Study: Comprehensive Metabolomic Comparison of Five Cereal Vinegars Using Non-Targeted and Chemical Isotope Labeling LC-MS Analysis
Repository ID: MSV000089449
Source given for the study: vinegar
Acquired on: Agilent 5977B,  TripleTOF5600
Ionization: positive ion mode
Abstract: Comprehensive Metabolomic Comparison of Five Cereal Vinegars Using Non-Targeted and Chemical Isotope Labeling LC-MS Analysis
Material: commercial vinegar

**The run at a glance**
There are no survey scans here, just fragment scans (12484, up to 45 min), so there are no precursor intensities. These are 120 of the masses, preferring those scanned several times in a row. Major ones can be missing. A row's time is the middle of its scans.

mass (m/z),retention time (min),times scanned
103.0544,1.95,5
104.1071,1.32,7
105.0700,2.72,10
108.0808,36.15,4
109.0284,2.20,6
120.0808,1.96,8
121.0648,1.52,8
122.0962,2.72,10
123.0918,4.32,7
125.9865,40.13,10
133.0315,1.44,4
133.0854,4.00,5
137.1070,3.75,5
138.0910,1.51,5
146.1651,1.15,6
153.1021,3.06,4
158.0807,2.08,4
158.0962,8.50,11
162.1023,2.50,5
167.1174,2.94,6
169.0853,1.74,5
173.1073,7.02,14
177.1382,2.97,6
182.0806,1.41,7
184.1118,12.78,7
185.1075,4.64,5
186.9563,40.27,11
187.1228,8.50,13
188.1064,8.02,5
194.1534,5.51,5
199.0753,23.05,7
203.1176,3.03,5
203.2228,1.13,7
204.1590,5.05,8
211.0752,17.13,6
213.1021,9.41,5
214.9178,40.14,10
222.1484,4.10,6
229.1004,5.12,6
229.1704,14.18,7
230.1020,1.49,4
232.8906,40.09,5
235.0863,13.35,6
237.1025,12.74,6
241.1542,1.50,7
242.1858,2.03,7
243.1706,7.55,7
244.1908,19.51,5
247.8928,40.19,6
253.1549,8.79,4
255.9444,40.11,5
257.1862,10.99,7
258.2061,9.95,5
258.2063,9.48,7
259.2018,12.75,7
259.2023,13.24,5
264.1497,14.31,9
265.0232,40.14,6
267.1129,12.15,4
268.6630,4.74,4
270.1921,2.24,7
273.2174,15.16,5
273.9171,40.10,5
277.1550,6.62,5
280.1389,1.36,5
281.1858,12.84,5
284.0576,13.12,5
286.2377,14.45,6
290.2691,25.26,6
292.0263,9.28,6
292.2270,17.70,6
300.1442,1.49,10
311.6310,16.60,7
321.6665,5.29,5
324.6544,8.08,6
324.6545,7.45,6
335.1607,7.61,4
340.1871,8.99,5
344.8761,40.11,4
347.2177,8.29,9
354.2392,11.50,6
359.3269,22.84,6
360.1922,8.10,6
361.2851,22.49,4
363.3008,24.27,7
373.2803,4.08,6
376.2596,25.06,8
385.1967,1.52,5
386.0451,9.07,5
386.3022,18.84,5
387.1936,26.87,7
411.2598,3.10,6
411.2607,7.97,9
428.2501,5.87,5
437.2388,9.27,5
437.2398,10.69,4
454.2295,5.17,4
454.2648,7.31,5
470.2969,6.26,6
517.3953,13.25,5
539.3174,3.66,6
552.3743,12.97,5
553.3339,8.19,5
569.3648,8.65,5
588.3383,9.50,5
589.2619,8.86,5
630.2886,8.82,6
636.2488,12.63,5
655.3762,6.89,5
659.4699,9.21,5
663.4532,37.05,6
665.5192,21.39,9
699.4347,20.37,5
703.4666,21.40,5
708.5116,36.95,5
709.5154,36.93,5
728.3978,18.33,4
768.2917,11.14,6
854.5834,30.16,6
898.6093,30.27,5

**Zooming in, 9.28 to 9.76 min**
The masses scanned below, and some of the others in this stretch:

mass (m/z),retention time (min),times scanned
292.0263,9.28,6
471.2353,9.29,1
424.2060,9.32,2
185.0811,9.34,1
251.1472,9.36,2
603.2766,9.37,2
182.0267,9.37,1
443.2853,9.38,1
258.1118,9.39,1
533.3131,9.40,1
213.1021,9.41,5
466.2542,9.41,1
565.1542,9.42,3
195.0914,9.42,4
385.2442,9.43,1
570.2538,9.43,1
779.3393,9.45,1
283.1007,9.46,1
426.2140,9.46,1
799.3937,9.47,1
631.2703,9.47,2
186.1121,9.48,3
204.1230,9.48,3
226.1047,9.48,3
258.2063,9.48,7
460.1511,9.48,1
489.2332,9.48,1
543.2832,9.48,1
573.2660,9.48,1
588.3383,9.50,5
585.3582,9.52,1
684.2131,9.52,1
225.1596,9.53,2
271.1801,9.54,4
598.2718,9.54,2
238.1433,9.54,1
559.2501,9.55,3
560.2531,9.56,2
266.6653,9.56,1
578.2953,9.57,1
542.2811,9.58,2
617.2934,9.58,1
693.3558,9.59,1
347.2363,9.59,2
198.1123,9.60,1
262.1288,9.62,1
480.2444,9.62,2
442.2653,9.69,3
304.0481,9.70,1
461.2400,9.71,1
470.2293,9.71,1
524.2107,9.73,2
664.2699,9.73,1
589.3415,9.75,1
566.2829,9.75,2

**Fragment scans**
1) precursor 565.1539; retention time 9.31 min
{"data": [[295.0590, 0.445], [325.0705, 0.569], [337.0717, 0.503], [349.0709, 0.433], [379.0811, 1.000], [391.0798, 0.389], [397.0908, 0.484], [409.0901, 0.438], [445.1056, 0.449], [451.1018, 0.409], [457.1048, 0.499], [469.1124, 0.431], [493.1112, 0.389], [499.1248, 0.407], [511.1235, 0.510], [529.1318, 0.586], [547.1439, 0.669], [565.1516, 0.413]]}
C26H28O14, seen as [M+H]+. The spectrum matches Isoschaftoside, O=c1cc(-c2ccc(O)cc2)oc2c(C3OC(CO)C(O)C(O)C3O)c(O)c(C3OCC(O)C(O)C3O)c(O)c12 (MSI level 2). Ambiguous: Schaftoside (O=c1cc(-c2ccc(O)cc2)oc2c(C3OCC(O)C(O)C3O)c(O)c(C3OC(CO)C(O)C(O)C3O)c(O)c12) fits too. (Phenylpropanoids and polyketides > Flavonoids).
Peaks:
295.0590 C17H11O5+
325.0705 C18H13O6+
337.0717 C19H13O6+
397.0908 C21H17O8+ (loss of C5H12O6)
451.1018 C24H19O9+
469.1124 C24H21O10+
493.1112 C26H21O10+
499.1248 C25H23O11+
511.1235 C26H23O11+ (loss of 3 H2O)
529.1318 C26H25O12+ (loss of 2 H2O)
547.1439 C26H27O13+ (loss of H2O)
565.1516 C26H29O14+ (precursor)

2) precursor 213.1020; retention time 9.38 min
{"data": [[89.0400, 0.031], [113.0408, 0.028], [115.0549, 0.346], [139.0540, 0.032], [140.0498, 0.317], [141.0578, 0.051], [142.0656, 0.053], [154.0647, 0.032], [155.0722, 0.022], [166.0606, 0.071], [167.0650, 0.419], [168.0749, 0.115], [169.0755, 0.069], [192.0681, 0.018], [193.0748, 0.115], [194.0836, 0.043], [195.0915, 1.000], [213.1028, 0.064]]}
C13H13N2O+; most likely C13H12N2O as [M+H]+. No structure assigned. Estimated probability 1.00. Class: Harmala alkaloids.
Peaks:
115.0549 C9H7+ (loss of C4H6N2O)
140.0498 C10H6N+ (loss of C3H7NO)
142.0656 C10H8N+ (loss of C3H5NO)
169.0755 C11H9N2+ (loss of C2H4O)
195.0915 C13H11N2+ (loss of H2O)
213.1028 C13H13N2O+ (precursor)
Chance of each structure for C13H12N2O [M+H]+:
Cordysinin C, CC(O)c1nccc2c1[nH]c1ccccc12 (49%)
2-(9H-beta-Carbolin-1-yl)ethanol, OCCc1nccc2c1[nH]c1ccccc12 (7%)
2-(1H-perimidin-2-yl)ethanol, OCCC1=Nc2cccc3cccc(c23)N1 (6%)
1-(1H-perimidin-2-yl)ethanol, CC(O)C1=Nc2cccc3cccc(c23)N1 (5%)
not listed (33%)

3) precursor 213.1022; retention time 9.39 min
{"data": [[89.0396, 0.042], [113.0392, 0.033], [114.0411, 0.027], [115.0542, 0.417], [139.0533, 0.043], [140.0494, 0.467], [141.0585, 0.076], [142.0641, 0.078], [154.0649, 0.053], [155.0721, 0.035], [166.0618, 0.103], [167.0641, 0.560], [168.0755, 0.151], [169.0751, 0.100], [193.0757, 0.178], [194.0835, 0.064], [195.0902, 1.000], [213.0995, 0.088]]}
C13H13N2O+; most likely C13H12N2O as [M+H]+. No structure assigned. Estimated probability 1.00. Class: Harmala alkaloids.
Peaks:
89.0396 C7H5+ (loss of C6H8N2O)
115.0542 C9H7+ (loss of C4H6N2O)
139.0533 C11H7+ (loss of C2H6N2O)
140.0494 C10H6N+ (loss of C3H7NO)
142.0641 C10H8N+ (loss of C3H5NO)
154.0649 C11H8N+ (loss of C2H5NO)
169.0751 C11H9N2+ (loss of C2H4O)
195.0902 C13H11N2+ (loss of H2O)
Chance of each structure for C13H12N2O [M+H]+:
Cordysinin C, CC(O)c1nccc2c1[nH]c1ccccc12 (49%)
2-(9H-beta-Carbolin-1-yl)ethanol, OCCc1nccc2c1[nH]c1ccccc12 (7%)
2-(1H-perimidin-2-yl)ethanol, OCCC1=Nc2cccc3cccc(c23)N1 (6%)
1-(1H-perimidin-2-yl)ethanol, CC(O)C1=Nc2cccc3cccc(c23)N1 (5%)
not listed (33%)

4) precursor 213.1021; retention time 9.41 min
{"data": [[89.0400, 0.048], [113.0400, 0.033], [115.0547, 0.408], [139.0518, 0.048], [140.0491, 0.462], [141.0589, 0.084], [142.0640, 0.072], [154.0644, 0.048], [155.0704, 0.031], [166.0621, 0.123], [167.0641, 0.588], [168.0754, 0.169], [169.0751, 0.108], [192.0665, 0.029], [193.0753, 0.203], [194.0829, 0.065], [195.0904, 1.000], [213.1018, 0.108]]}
C13H13N2O+; most likely C13H12N2O as [M+H]+. No structure assigned. Estimated probability 1.00. Class: Harmala alkaloids.
Peaks:
115.0547 C9H7+ (loss of C4H6N2O)
140.0491 C10H6N+ (loss of C3H7NO)
142.0640 C10H8N+ (loss of C3H5NO)
154.0644 C11H8N+ (loss of C2H5NO)
169.0751 C11H9N2+ (loss of C2H4O)
195.0904 C13H11N2+ (loss of H2O)
213.1018 C13H13N2O+ (precursor)
Chance of each structure for C13H12N2O [M+H]+:
Cordysinin C, CC(O)c1nccc2c1[nH]c1ccccc12 (49%)
2-(9H-beta-Carbolin-1-yl)ethanol, OCCc1nccc2c1[nH]c1ccccc12 (7%)
2-(1H-perimidin-2-yl)ethanol, OCCC1=Nc2cccc3cccc(c23)N1 (6%)
1-(1H-perimidin-2-yl)ethanol, CC(O)C1=Nc2cccc3cccc(c23)N1 (5%)
not listed (33%)

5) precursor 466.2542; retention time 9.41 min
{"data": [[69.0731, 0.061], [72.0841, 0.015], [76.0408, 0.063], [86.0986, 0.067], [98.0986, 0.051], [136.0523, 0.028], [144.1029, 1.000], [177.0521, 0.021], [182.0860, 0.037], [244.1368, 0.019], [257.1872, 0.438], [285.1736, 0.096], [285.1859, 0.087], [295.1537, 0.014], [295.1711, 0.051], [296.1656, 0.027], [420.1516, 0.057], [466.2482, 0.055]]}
C23H36N3O7+; most likely C23H35N3O7 as [M+H]+. No structure assigned. Estimated probability 0.88.
Peaks:
144.1029 C7H14NO2+
257.1872 C13H25N2O3+
285.1859 C19H25O2+ (loss of C4H11N3O5)
295.1711 C20H23O2+

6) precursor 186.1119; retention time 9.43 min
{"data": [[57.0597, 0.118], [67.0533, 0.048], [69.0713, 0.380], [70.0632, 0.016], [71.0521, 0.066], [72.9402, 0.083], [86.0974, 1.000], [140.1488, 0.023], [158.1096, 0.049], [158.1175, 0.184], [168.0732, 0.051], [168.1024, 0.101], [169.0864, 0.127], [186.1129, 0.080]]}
C9H16NO3+; most likely C9H15NO3 as [M+H]+. No structure assigned. Estimated probability 0.87.
Peaks:
67.0533 C5H7+ (loss of C4H9NO3)
86.0974 C5H12N+ (loss of C4H4O3)
158.1175 C8H16NO2+ (loss of CO)
168.1024 C9H14NO2+ (loss of H2O)
169.0864 C9H13O3+ (loss of NH3)
186.1129 C9H16NO3+ (precursor)

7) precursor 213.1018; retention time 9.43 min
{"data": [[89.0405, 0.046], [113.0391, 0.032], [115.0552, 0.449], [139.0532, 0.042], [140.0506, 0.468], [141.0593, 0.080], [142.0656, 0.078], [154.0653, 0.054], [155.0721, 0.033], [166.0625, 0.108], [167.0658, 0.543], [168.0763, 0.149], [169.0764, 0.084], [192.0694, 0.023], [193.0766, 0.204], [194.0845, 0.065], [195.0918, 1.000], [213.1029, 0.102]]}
The ion is C13H13N2O+. Estimated probability 1.00. Class: Harmala alkaloids.
Peaks:
115.0552 C9H7+ (loss of C4H6N2O)
139.0532 C11H7+ (loss of C2H6N2O)
140.0506 C10H6N+ (loss of C3H7NO)
142.0656 C10H8N+ (loss of C3H5NO)
154.0653 C11H8N+ (loss of C2H5NO)
169.0764 C11H9N2+ (loss of C2H4O)
195.0918 C13H11N2+ (loss of H2O)
213.1029 C13H13N2O+ (precursor)

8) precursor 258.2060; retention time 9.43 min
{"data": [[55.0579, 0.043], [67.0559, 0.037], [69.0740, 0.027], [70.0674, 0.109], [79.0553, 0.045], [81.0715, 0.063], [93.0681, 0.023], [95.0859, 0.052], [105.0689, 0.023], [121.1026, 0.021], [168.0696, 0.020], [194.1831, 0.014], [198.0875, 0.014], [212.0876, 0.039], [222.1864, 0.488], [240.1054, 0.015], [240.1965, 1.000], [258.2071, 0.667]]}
C14H28NO3+; most likely C14H27NO3 as [M+H]+. No structure assigned. A better scan would help confirm this. Estimated probability 0.88.
Peaks:
79.0553 C6H7+
95.0859 C7H11+ (loss of C7H17NO3)
222.1864 C14H24NO+ (loss of 2 H2O)
240.1965 C14H26NO2+ (loss of H2O)
258.2071 C14H28NO3+ (precursor)
Chance of each structure for C14H27NO3 [M+H]+:
CC1NC(CCCCCCCC(=O)O)CCC1O (19%)
not listed (81%)

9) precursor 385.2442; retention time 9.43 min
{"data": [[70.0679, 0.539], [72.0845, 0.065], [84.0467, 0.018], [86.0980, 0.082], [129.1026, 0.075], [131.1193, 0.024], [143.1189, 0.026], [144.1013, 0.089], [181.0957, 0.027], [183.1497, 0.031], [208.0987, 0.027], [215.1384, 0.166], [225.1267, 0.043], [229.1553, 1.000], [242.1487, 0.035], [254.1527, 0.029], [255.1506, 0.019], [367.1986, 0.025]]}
C18H33N4O5+; most likely C18H32N4O5 as [M+H]+. No structure assigned. Estimated probability 0.98. Class: Polypeptides.
Peaks:
129.1026 C6H13N2O+
144.1013 C7H14NO2+
215.1384 C10H19N2O3+ (loss of C8H14N2O2)
225.1267 C16H17O+
229.1553 C11H21N2O3+ (loss of C7H12N2O2)
Chance of each structure for C18H32N4O5 [M+H]+:
CC(C)CC(NC(=O)C1CCCN1C(=O)CNC(=O)C(N)C(C)C)C(=O)O (in silico) (4%)
CCC(C)C(NC(=O)C1CCCN1C(=O)CNC(=O)C(N)C(C)C)C(=O)O (in silico) (4%)
CCC(C)C(NC(=O)C1CCCN1C(=O)C(NC(=O)CN)C(C)C)C(=O)O (in silico) (3%)
not listed (89%)

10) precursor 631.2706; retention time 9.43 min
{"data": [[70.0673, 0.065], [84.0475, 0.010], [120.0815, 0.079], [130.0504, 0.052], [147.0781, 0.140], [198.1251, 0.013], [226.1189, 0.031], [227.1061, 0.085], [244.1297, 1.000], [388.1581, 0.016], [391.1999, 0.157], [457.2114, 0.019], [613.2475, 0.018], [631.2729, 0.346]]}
Fragments with one fitting formula: 130.0504 C5H8NO3+, 120.0815 C8H10N+. No formula scored well. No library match.

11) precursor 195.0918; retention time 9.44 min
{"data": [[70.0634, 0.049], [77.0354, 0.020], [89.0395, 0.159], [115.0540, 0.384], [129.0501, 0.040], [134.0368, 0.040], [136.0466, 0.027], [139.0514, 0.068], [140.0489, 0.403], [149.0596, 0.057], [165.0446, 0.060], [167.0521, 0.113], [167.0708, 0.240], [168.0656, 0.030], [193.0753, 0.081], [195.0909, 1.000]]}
Elutes with scan 2, and the two masses fit one molecule, C13H12N2O, as [M+H]+ there and [M+H-H2O]+ here. The ion is then C13H11N2+.
Peaks:
89.0395 C7H5+ (loss of C6H6N2)
115.0540 C9H7+ (loss of C4H4N2)
140.0489 C10H6N+ (loss of C3H5N)
195.0909 C13H11N2+ (precursor)

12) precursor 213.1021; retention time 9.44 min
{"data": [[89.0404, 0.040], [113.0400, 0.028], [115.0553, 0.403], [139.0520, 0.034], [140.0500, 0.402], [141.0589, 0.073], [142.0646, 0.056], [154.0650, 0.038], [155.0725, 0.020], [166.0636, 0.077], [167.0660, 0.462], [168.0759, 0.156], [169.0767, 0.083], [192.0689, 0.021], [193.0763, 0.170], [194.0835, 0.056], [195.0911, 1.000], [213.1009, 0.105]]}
C13H13N2O+; most likely C13H12N2O as [M+H]+. No structure assigned. Estimated probability 1.00. Class: Harmala alkaloids.
Peaks:
115.0553 C9H7+ (loss of C4H6N2O)
140.0500 C10H6N+ (loss of C3H7NO)
142.0646 C10H8N+ (loss of C3H5NO)
169.0767 C11H9N2+ (loss of C2H4O)
195.0911 C13H11N2+ (loss of H2O)
213.1009 C13H13N2O+ (precursor)
Chance of each structure for C13H12N2O [M+H]+:
Cordysinin C, CC(O)c1nccc2c1[nH]c1ccccc12 (49%)
2-(9H-beta-Carbolin-1-yl)ethanol, OCCc1nccc2c1[nH]c1ccccc12 (7%)
2-(1H-perimidin-2-yl)ethanol, OCCC1=Nc2cccc3cccc(c23)N1 (6%)
1-(1H-perimidin-2-yl)ethanol, CC(O)C1=Nc2cccc3cccc(c23)N1 (5%)
not listed (33%)

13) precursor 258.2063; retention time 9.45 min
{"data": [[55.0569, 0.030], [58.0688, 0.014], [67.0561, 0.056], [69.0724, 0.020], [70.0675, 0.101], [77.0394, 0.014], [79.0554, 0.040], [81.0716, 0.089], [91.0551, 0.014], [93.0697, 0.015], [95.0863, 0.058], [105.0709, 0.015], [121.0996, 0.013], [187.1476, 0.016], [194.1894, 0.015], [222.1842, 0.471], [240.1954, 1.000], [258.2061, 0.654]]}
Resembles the [M+H]+ spectrum of swainsonine (OC1CN2CCCC(O)C2C1O, m/z 174.1125); the precursor differs by +C6H12. Formula C14H27NO3, [M+H]+. The formula is firmer than the structure.
Peaks:
79.0554 C6H7+
93.0697 C7H9+
194.1894 C13H24N+ (loss of CH2O2 + H2O)
222.1842 C14H24NO+ (loss of 2 H2O)
240.1954 C14H26NO2+ (loss of H2O)
258.2061 C14H28NO3+ (precursor)

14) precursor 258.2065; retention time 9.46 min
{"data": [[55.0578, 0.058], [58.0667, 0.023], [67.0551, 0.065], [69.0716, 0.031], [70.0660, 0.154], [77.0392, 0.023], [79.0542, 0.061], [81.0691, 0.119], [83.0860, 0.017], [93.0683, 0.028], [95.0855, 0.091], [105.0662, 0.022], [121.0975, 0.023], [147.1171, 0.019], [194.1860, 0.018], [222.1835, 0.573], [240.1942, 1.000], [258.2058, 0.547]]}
C14H28NO3+; most likely C14H27NO3 as [M+H]+. No structure assigned. Estimated probability 0.98. Class: Fatty Acyls.
Peaks:
67.0551 C5H7+ (loss of C9H21NO3)
70.0660 C4H8N+ (loss of C10H20O3)
79.0542 C6H7+
81.0691 C6H9+ (loss of C8H19NO3)
95.0855 C7H11+ (loss of C7H17NO3)
240.1942 C14H26NO2+ (loss of H2O)
258.2058 C14H28NO3+ (precursor)
Chance of each structure for C14H27NO3 [M+H]+:
CC1NC(CCCCCCCC(=O)O)CCC1O (46%)
not listed (54%)

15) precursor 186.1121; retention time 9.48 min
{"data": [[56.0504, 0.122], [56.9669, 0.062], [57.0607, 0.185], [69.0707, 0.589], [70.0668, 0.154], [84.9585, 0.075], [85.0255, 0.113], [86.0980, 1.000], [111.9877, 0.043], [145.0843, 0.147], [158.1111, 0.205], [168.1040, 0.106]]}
The ion is C9H16NO3+. A better scan would help confirm this. Much of the strong signal is not assigned to this ion.

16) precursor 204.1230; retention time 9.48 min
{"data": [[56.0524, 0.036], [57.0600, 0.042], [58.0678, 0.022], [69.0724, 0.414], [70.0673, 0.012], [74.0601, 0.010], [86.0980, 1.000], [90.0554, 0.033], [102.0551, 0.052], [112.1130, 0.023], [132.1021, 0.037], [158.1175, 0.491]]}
The ion is C9H18NO4+. This ion alone may not settle the call. Much of the strong signal is not assigned to this ion.

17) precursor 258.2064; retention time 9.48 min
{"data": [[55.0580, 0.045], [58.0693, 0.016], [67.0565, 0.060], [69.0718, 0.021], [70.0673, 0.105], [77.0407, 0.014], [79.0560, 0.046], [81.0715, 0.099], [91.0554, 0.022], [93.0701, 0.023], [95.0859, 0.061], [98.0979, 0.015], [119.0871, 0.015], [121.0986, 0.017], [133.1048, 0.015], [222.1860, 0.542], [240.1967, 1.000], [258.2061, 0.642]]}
C14H28NO3+; most likely C14H27NO3 as [M+H]+. No structure assigned. Estimated probability 0.98. Class: Fatty Acyls.
Peaks:
95.0859 C7H11+ (loss of C7H17NO3)
222.1860 C14H24NO+ (loss of 2 H2O)
240.1967 C14H26NO2+ (loss of H2O)
258.2061 C14H28NO3+ (precursor)
Chance of each structure for C14H27NO3 [M+H]+:
CC1NC(CCCCCCCC(=O)O)CCC1O (46%)
not listed (54%)

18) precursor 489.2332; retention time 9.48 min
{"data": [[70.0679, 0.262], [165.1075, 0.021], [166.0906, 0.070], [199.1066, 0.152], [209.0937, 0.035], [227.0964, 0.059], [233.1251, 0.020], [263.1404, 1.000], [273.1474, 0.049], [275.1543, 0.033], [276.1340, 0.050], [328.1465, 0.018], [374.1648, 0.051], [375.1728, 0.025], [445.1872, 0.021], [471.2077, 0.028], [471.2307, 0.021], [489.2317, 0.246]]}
C24H33N4O7+; most likely C24H32N4O7 as [M+H]+. No structure assigned. Estimated probability 0.94. Class: Polypeptides.
Peaks:
199.1066 C9H15N2O3+
263.1404 C14H19N2O3+
273.1474 C17H21O3+
276.1340 C14H18N3O3+
489.2317 C24H33N4O7+ (precursor)

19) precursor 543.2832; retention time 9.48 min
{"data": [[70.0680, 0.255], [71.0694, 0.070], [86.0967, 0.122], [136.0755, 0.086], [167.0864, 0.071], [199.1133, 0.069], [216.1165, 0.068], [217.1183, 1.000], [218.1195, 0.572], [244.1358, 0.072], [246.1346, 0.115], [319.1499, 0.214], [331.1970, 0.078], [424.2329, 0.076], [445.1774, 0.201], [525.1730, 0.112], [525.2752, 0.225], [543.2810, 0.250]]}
C24H40N5O9+; most likely C24H39N5O9 as [M+H]+. No structure assigned. The selected precursor is its M+1 isotope peak. Estimated probability 0.85.

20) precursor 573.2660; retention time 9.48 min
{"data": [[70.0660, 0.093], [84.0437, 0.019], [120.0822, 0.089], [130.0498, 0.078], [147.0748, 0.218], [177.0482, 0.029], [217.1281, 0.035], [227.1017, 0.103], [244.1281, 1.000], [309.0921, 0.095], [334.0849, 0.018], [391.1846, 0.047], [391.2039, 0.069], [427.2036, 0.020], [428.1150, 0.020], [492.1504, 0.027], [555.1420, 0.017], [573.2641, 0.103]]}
Fragments with one fitting formula: 130.0498 C5H8NO3+, 70.0660 C4H8N+. No formula scored well. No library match.

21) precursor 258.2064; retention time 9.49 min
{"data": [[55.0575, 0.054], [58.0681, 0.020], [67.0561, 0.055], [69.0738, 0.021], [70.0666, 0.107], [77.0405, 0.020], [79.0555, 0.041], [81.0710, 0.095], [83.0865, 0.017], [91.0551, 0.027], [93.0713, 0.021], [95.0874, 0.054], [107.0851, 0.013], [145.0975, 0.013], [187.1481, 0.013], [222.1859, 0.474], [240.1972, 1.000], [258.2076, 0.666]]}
C14H28NO3+; most likely C14H27NO3 as [M+H]+. No structure assigned. Estimated probability 0.92.
Peaks:
81.0710 C6H9+ (loss of C8H19NO3)
222.1859 C14H24NO+ (loss of 2 H2O)
240.1972 C14H26NO2+ (loss of H2O)
258.2076 C14H28NO3+ (precursor)
Chance of each structure for C14H27NO3 [M+H]+:
CC1NC(CCCCCCCC(=O)O)CCC1O (21%)
not listed (79%)

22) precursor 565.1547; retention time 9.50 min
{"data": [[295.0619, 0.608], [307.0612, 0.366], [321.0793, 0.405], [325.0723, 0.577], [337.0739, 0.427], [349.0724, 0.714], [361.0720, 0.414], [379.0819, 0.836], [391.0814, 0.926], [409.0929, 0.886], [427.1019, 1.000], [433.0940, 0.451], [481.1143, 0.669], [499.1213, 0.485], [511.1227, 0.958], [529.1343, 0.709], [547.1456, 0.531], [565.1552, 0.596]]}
Putatively Isoschaftoside (C26H28O14, [M+H]+): O1C(CO)C(O)C(O)C(O)C1c1c(O)c(C2OCC(O)C(O)C2O)c(O)c2c(=O)cc(-c3ccc(O)cc3)oc12 Could also be Schaftoside (O=c1cc(-c2ccc(O)cc2)oc2c(C3OCC(O)C(O)C3O)c(O)c(C3OC(CO)C(O)C(O)C3O)c(O)c12). Compound class: Phenylpropanoids and polyketides / Flavonoids.
Peaks:
295.0619 C17H11O5+
307.0612 C18H11O5+
321.0793 C12H17O10+
325.0723 C18H13O6+
427.1019 C22H19O9+ (loss of C4H10O5)
433.0940 C24H17O8+
481.1143 C25H21O10+
499.1213 C25H23O11+
511.1227 C26H23O11+ (loss of 3 H2O)
529.1343 C26H25O12+ (loss of 2 H2O)
547.1456 C26H27O13+ (loss of H2O)
565.1552 C26H29O14+ (precursor)

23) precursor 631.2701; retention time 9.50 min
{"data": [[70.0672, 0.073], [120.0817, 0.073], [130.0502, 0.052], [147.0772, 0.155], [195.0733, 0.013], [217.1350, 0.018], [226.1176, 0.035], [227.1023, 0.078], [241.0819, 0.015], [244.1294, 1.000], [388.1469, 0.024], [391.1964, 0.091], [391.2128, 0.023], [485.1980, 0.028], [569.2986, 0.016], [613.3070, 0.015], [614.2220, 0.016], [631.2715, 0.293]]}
Fragments with one fitting formula: 130.0502 C5H8NO3+, 120.0817 C8H10N+. No formula scored well. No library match.

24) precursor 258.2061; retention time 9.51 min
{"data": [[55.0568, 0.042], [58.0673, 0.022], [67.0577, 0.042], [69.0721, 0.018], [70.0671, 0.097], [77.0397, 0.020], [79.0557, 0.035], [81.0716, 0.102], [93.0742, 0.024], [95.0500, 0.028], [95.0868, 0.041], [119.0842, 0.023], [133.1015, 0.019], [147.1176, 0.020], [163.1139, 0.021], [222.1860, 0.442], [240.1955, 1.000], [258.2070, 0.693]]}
C14H28NO3+; most likely C14H27NO3 as [M+H]+. No structure assigned. A better scan would help confirm this. Estimated probability 0.88.
Peaks:
222.1860 C14H24NO+ (loss of 2 H2O)
240.1955 C14H26NO2+ (loss of H2O)
258.2070 C14H28NO3+ (precursor)
Chance of each structure for C14H27NO3 [M+H]+:
CC1NC(CCCCCCCC(=O)O)CCC1O (19%)
not listed (81%)

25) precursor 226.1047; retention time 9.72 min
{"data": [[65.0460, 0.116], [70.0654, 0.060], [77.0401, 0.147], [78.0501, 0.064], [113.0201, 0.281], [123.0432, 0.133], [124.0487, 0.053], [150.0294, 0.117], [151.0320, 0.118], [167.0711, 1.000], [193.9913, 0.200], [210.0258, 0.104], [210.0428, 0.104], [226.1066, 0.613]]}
C9H17NNaO4+; most likely C9H17NO4 as [M+Na]+. No structure assigned. Estimated probability 0.92. Class: Carboxylic acids and derivatives. This ion alone may not settle the call.
Peaks:
70.0654 C4H8N+ (loss of C5H9NaO4)
113.0201 C3H6NaO3+ (loss of C6H11NO)
123.0432 C7H7O2+
167.0711 C9H11O3+
226.1066 C9H17NNaO4+ (precursor)

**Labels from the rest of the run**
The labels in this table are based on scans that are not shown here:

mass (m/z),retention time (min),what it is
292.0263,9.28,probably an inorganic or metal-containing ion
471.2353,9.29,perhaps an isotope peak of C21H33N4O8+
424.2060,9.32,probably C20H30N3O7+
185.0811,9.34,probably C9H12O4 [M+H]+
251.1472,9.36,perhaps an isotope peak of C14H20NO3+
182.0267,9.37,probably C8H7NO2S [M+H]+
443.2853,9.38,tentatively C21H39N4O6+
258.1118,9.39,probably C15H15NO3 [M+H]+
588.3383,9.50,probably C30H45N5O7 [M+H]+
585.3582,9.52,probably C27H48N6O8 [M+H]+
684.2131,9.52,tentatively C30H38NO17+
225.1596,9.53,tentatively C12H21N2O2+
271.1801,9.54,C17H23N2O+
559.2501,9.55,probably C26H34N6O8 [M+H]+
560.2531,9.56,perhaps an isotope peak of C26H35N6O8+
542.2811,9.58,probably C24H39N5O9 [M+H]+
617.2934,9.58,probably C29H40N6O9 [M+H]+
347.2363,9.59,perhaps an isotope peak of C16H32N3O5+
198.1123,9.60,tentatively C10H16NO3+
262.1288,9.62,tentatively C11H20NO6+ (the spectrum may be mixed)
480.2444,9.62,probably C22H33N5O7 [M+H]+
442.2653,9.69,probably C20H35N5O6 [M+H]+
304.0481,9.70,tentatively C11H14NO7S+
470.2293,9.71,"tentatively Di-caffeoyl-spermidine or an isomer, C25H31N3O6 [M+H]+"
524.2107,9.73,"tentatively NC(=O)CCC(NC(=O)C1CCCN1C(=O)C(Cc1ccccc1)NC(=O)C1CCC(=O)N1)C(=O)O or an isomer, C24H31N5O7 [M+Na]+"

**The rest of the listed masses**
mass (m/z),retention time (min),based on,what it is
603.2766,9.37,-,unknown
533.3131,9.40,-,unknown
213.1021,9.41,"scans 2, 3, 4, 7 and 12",probably C13H12N2O [M+H]+
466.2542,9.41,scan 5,probably C23H35N3O7 [M+H]+
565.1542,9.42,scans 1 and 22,"putatively Isoschaftoside or an isomer, C26H28O14 [M+H]+"
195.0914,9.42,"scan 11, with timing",probably [M+H-H2O]+ of the molecule that gives 213.1021 (C13H12N2O)
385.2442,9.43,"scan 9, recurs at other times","probably C18H32N4O5 [M+H]+ (perhaps background, or a peak's tail)"
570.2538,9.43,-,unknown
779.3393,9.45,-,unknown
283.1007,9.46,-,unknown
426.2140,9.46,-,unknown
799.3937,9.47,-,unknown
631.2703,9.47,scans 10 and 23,unknown
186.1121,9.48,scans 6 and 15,probably C9H15NO3 [M+H]+
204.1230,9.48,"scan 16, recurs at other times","probably C9H18NO4+ (the spectrum may be mixed) (perhaps background, or a peak's tail)"
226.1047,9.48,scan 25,probably C9H17NO4 [M+Na]+
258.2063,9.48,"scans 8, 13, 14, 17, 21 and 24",probably C14H27NO3 [M+H]+
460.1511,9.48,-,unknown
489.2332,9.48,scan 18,probably C24H32N4O7 [M+H]+
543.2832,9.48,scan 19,perhaps an isotope peak of C24H40N5O9+
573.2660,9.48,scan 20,unknown
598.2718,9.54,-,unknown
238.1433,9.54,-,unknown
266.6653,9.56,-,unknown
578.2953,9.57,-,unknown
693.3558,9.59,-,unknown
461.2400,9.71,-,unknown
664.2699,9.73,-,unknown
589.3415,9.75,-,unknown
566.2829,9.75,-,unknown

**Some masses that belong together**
- At 9.41 min, 2 masses probably come from one molecule, C13H12N2O: 213.1021 [M+H]+ and 195.0914 [M+H-H2O]+.